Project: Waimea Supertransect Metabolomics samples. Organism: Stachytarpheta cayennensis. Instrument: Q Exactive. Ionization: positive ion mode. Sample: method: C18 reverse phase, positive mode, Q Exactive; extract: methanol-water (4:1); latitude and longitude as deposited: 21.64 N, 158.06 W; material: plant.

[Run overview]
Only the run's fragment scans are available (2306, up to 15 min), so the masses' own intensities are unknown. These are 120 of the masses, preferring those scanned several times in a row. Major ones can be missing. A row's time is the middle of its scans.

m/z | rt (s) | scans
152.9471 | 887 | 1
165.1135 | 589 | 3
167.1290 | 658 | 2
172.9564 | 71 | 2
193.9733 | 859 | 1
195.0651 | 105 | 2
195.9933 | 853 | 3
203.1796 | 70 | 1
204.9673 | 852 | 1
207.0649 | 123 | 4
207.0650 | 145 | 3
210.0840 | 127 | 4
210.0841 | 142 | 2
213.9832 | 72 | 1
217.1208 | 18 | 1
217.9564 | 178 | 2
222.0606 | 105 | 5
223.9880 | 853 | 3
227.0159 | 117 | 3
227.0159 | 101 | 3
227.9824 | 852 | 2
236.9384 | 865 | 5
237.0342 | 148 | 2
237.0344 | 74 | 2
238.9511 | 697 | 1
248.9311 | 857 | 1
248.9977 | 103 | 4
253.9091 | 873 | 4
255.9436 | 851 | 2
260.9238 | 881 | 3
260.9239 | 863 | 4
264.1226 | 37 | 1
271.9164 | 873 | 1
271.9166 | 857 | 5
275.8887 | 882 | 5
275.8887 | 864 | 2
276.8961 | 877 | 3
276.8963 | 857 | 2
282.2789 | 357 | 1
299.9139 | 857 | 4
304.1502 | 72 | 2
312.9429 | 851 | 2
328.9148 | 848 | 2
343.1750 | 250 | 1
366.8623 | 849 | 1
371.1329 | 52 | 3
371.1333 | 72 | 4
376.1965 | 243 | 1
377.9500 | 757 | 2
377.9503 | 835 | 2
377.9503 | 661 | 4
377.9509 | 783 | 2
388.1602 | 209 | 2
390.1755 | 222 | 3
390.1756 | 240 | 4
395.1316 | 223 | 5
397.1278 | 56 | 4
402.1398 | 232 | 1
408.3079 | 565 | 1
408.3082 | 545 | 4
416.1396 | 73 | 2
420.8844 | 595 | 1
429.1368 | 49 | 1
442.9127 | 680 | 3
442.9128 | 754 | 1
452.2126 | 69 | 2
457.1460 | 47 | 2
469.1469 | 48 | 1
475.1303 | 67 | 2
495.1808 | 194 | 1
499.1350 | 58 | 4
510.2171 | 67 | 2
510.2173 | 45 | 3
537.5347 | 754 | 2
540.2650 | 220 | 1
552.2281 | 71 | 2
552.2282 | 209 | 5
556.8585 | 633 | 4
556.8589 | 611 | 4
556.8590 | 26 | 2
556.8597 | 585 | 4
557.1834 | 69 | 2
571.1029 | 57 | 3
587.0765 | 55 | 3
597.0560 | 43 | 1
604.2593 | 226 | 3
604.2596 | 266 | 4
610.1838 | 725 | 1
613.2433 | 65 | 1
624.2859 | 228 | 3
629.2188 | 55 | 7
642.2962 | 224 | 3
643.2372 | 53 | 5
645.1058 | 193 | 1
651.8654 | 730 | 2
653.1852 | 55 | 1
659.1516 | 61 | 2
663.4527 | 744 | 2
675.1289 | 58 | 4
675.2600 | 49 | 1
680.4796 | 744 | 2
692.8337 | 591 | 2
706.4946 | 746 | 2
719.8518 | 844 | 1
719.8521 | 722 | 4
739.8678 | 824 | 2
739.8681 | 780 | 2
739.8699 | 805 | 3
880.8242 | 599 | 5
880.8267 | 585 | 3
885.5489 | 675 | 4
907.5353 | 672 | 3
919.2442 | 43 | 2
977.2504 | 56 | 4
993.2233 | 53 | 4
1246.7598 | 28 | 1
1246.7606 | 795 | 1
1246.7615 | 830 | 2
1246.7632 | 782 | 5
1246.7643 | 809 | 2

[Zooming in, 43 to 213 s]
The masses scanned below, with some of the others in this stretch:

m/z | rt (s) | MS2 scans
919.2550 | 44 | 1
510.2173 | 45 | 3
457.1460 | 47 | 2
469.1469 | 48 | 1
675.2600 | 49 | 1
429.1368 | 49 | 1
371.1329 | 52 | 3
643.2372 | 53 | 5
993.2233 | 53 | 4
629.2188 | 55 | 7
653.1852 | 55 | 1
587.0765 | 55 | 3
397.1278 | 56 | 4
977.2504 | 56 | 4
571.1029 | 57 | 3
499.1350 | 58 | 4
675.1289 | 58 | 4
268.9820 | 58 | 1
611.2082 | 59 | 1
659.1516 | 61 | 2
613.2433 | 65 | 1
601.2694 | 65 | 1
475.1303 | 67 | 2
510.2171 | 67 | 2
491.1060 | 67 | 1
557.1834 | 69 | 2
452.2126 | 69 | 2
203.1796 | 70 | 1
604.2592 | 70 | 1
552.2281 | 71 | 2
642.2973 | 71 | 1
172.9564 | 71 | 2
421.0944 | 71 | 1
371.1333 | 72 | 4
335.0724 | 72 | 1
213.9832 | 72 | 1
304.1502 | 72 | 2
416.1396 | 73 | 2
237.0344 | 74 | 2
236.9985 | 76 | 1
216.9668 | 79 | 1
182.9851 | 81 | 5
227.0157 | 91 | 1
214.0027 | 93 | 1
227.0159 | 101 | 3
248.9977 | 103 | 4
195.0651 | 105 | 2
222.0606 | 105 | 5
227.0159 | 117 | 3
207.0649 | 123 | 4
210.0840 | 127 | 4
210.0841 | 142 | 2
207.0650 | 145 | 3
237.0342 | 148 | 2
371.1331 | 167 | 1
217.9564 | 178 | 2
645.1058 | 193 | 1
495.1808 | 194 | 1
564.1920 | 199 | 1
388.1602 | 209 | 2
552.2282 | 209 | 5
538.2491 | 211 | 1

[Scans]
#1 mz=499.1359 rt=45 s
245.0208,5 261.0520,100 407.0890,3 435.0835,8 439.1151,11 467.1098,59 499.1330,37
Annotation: Precursor loses C2H4O2 to 439.1151. Tentative formulas, best first: C22H28O11P+ 0.48; C27H24NaO8+ 0.40; C24H28KO9+ 0.11. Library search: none.

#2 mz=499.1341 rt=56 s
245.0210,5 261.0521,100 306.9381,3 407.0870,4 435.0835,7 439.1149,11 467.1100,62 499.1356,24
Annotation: Precursor loses CH4O to 467.1100, C2H4O2 to 439.1149. No formula scored well. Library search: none.

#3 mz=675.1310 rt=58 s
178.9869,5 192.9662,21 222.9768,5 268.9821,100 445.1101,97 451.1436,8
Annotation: Reads as inorganic or metal-containing ion.

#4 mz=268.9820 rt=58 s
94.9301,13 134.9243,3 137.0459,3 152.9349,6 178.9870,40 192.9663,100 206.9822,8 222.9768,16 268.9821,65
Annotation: Reads as inorganic or metal-containing ion.

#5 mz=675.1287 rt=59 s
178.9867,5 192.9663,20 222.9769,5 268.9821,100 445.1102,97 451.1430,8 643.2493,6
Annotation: Reads as inorganic or metal-containing ion.

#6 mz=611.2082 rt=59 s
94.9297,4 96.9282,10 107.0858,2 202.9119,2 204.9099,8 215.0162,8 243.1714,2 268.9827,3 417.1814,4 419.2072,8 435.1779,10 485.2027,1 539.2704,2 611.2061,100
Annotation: Precursor loses C6H8O6 to 435.1779. No formula scored well. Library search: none.

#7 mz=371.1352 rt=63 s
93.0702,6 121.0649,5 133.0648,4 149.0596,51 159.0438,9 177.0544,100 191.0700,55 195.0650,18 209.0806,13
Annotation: No formula scored well. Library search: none.

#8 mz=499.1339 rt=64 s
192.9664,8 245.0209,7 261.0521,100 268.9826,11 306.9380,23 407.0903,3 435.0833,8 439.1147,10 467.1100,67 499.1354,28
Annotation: Precursor loses CH4O to 467.1100, C2H4O2 to 439.1147. Tentative formulas, best first: C20H29NaO11P+ 0.40. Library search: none.

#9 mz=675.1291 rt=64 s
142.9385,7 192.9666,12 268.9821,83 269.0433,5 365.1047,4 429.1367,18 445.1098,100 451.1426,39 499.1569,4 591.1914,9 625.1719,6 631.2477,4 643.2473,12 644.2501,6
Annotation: Reads as inorganic or metal-containing ion.

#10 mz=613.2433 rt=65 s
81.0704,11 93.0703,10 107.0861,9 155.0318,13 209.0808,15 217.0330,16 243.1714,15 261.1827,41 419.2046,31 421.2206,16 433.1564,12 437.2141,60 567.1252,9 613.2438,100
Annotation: No formula scored well. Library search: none.

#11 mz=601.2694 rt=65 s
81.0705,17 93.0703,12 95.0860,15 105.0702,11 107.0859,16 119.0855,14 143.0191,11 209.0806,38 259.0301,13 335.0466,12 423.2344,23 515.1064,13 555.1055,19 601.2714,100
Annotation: Ion formula probably C38H37N2O5+.
Chance of each structure for C38H37N2O5 [M]+:
  CCN(CC)c1ccc2c(-c3ccccc3C(=O)Oc3ccc4c(C)cc(=O)oc4c3)c3ccc(=[N+](CC)CC)cc-3oc2c1 31%
  none of these 69%
Peak formulas, by exact mass:
  601.2714 C38H37N2O5+ precursor
  209.0806 C11H13O4+
  119.0855 C9H11+
  107.0859 C8H11+
  105.0702 C8H9+
  95.0860 C7H11+
  93.0703 C7H9+
  81.0705 C6H9+

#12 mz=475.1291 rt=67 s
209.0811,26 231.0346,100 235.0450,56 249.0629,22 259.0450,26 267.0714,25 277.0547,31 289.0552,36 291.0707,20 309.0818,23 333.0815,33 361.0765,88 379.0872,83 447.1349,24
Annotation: Precursor loses CO to 447.1349. No formula scored well. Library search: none.

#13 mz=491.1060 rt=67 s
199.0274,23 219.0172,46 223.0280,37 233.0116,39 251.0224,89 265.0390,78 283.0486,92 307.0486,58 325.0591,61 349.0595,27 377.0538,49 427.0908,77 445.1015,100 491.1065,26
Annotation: Reads as metal adduct ion.

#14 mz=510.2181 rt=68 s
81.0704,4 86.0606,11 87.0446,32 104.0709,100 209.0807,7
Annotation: Ion formula probably C21H36NO13+.
Peak formulas, by exact mass:
  209.0807 C11H13O4+
  104.0709 C4H10NO2+
  87.0446 C4H7O2+
  86.0606 C4H8NO+
  81.0704 C6H9+

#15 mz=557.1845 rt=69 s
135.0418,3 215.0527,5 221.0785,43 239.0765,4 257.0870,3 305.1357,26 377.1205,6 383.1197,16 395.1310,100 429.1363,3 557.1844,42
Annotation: Likely formula C23H34O14 ([M+Na]+, ion C23H34NaO14+). Class: Prenol lipids.
Peak formulas, by exact mass:
  557.1844 C23H34NaO14+ precursor
  395.1310 C17H24NaO9+
  383.1197 C14H23O12+
  377.1205 C17H22NaO8+
  305.1357 C15H22NaO5+
  221.0785 C10H14NaO4+
  215.0527 C7H12NaO6+

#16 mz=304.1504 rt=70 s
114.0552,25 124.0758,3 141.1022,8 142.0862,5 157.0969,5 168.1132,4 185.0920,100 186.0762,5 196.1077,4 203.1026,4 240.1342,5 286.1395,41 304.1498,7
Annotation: [M+H]+ of C12H21N3O6; best candidate, uncertain: Nicotianamine, NC(CCNC(CCN1CCC1C(=O)O)C(=O)O)C(=O)O. Class: Carboxylic acids and derivatives.
Chance of each structure for C12H21N3O6 [M+H]+:
  Nicotianamine, NC(CCNC(CCN1CCC1C(=O)O)C(=O)O)C(=O)O 51%
  none of these 49%
Peak formulas, by exact mass:
  304.1498 C12H22N3O6+ precursor
  286.1395 C12H20N3O5+
  240.1342 C11H18N3O3+
  203.1026 C8H15N2O4+
  196.1077 C9H14N3O2+
  186.0762 C8H12NO4+
  185.0920 C8H13N2O3+
  157.0969 C7H13N2O2+
  142.0862 C7H12NO2+
  141.1022 C7H13N2O+
  114.0552 C5H8NO2+

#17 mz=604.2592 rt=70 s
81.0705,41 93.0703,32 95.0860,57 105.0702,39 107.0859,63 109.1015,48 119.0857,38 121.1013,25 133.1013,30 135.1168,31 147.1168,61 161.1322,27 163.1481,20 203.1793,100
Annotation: Likely formula C27H38O14 ([M+NH4]+, ion C27H42NO14+).
Peak formulas, by exact mass:
  203.1793 C15H23+
  163.1481 C12H19+
  161.1322 C12H17+
  147.1168 C11H15+
  135.1168 C10H15+
  133.1013 C10H13+
  121.1013 C9H13+
  119.0857 C9H11+
  109.1015 C8H13+
  107.0859 C8H11+
  105.0702 C8H9+
  95.0860 C7H11+
  93.0703 C7H9+
  81.0705 C6H9+

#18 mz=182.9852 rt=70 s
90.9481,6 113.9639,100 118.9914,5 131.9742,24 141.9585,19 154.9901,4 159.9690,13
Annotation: Reads as inorganic or metal-containing ion.

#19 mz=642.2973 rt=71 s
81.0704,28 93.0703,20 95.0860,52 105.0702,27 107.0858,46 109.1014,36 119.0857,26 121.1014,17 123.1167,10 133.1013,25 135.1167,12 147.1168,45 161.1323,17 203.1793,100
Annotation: Likely formula C27H44O16 ([M+NH4]+, ion C27H48NO16+).
Peak formulas, by exact mass:
  203.1793 C15H23+
  161.1323 C12H17+
  147.1168 C11H15+
  135.1167 C10H15+
  133.1013 C10H13+
  123.1167 C9H15+
  121.1014 C9H13+
  119.0857 C9H11+
  109.1014 C8H13+
  107.0858 C8H11+
  105.0702 C8H9+
  95.0860 C7H11+
  93.0703 C7H9+
  81.0704 C6H9+

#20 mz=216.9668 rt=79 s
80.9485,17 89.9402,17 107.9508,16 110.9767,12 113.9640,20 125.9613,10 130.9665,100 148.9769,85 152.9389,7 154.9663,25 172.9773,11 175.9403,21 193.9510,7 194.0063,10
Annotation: Reads as inorganic or metal-containing ion.

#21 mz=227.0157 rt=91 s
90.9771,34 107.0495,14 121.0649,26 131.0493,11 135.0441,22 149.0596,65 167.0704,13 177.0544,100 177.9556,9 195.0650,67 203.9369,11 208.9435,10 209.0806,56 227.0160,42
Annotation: Ion formula probably C7H8NaO7+. Much of the strong signal is not assigned to this ion.

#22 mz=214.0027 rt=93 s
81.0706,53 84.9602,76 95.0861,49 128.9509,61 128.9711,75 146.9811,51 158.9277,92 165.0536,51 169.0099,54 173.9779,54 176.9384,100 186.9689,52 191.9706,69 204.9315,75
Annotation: Reads as inorganic or metal-containing ion.

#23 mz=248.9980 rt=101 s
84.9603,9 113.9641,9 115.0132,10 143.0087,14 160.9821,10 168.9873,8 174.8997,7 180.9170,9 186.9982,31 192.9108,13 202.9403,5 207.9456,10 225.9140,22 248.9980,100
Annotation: Reads as inorganic or metal-containing ion.

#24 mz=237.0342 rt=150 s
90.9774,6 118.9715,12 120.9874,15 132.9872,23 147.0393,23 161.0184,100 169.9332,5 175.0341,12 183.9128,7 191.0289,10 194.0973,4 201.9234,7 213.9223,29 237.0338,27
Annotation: Reads as inorganic or metal-containing ion. A better scan would help confirm this.

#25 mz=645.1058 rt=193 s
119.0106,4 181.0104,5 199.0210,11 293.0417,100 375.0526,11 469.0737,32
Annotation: Likely formula C27H26O17 ([M+Na]+, ion C27H26NaO17+).
Chance of each structure for C27H26O17 [M+Na]+:
  Clerodendrin, O=C(O)C1OC(OC2C(Oc3cc(O)c4c(=O)cc(-c5ccc(O)cc5)oc4c3)OC(C(=O)O)C(O)C2O)C(O)C(O)C1O 12%
  none of these 88%
Peak formulas, by exact mass:
  469.0737 C21H18NaO11+
  293.0417 C15H10NaO5+
  199.0210 C6H8NaO6+
  181.0104 C6H6NaO5+

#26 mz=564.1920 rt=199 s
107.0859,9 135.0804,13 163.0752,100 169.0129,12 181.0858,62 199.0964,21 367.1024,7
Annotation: Formula C23H24F3N9O5 ([M+H]+), rings plus double bonds: 15. No structure assigned.
Peak formulas, by exact mass:
  367.1024 C16H14F3N4O3+
  199.0964 C10H15O4+
  181.0858 C10H13O3+
  169.0129 C7H5O5+
  163.0752 C10H11O2+
  135.0804 C9H11O+

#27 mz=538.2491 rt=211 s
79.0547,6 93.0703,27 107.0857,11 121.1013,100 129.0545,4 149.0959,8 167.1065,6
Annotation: Likely formula C23H36O13 ([M+NH4]+, ion C23H40NO13+).
Peak formulas, by exact mass:
  167.1065 C10H15O2+
  149.0959 C10H13O+
  121.1013 C9H13+
  107.0857 C8H11+
  93.0703 C7H9+
  79.0547 C6H7+

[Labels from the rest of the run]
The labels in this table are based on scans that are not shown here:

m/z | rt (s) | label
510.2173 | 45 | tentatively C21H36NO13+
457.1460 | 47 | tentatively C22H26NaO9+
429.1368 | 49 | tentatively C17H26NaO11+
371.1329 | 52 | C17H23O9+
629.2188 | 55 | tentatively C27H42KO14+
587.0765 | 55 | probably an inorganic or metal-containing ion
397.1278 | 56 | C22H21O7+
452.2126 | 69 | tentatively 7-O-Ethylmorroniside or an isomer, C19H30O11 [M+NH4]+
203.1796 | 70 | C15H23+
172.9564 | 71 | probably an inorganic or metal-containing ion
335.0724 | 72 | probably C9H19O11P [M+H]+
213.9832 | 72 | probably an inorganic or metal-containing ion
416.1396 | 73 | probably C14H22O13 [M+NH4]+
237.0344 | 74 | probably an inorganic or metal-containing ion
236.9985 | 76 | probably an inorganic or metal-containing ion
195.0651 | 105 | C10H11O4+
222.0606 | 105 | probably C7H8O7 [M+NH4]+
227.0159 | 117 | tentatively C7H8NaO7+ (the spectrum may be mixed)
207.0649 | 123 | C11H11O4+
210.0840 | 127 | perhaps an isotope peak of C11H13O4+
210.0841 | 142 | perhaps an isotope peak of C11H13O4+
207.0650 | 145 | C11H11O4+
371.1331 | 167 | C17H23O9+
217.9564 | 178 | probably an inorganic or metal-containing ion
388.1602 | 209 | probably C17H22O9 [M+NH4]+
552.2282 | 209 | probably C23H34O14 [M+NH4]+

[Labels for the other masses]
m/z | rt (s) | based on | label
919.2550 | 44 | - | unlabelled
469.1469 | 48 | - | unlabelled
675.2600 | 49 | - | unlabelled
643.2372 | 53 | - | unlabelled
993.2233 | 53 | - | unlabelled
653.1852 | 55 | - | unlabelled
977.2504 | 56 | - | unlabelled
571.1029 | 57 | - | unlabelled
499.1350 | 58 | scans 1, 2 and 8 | unlabelled
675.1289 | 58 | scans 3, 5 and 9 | probably an inorganic or metal-containing ion
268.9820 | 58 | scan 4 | probably an inorganic or metal-containing ion
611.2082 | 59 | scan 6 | unlabelled
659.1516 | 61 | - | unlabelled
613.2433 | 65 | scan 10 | unlabelled
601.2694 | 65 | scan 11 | tentatively C38H37N2O5+
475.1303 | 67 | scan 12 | unlabelled
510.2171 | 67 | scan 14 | tentatively C21H36NO13+
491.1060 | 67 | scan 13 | probably a metal adduct ion
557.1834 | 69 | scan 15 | probably C23H34O14 [M+Na]+
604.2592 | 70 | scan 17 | probably C27H38O14 [M+NH4]+
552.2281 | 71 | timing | probably [M+NH4]+ of the molecule that gives 557.1834 (C23H34O14)
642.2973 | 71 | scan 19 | probably C27H44O16 [M+NH4]+
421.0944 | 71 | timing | probably [M+Na]+ of the molecule that gives 416.1396 (C14H22O13)
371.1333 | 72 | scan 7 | unlabelled
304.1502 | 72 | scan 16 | tentatively Nicotianamine, C12H21N3O6 [M+H]+
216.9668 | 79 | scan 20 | probably an inorganic or metal-containing ion
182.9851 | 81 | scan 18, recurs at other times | probably an inorganic or metal-containing ion (perhaps background, or a peak's tail)
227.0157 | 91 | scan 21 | tentatively C7H8NaO7+ (the spectrum may be mixed)
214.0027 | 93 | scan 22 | probably an inorganic or metal-containing ion
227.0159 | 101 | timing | probably [M+Na]+ of the molecule that gives 222.0606 (C7H8O7)
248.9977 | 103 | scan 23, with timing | probably [M+2Na-H]+ of the molecule that gives 222.0606 (C7H8O7)
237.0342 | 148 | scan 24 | probably an inorganic or metal-containing ion
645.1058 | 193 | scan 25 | probably C27H26O17 [M+Na]+
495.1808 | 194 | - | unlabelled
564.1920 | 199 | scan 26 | probably C23H24F3N9O5 [M+H]+
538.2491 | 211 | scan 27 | probably C23H36O13 [M+NH4]+

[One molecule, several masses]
- At 69 s, 2 masses probably come from one molecule, C23H34O14: 557.1834 [M+Na]+ and 552.2281 [M+NH4]+.
- At 73 s, 2 masses probably come from one molecule, C14H22O13: 416.1396 [M+NH4]+ and 421.0944 [M+Na]+.
- At 105 s, 3 masses probably come from one molecule, C7H8O7: 222.0606 [M+NH4]+, 227.0159 [M+Na]+ and 248.9977 [M+2Na-H]+.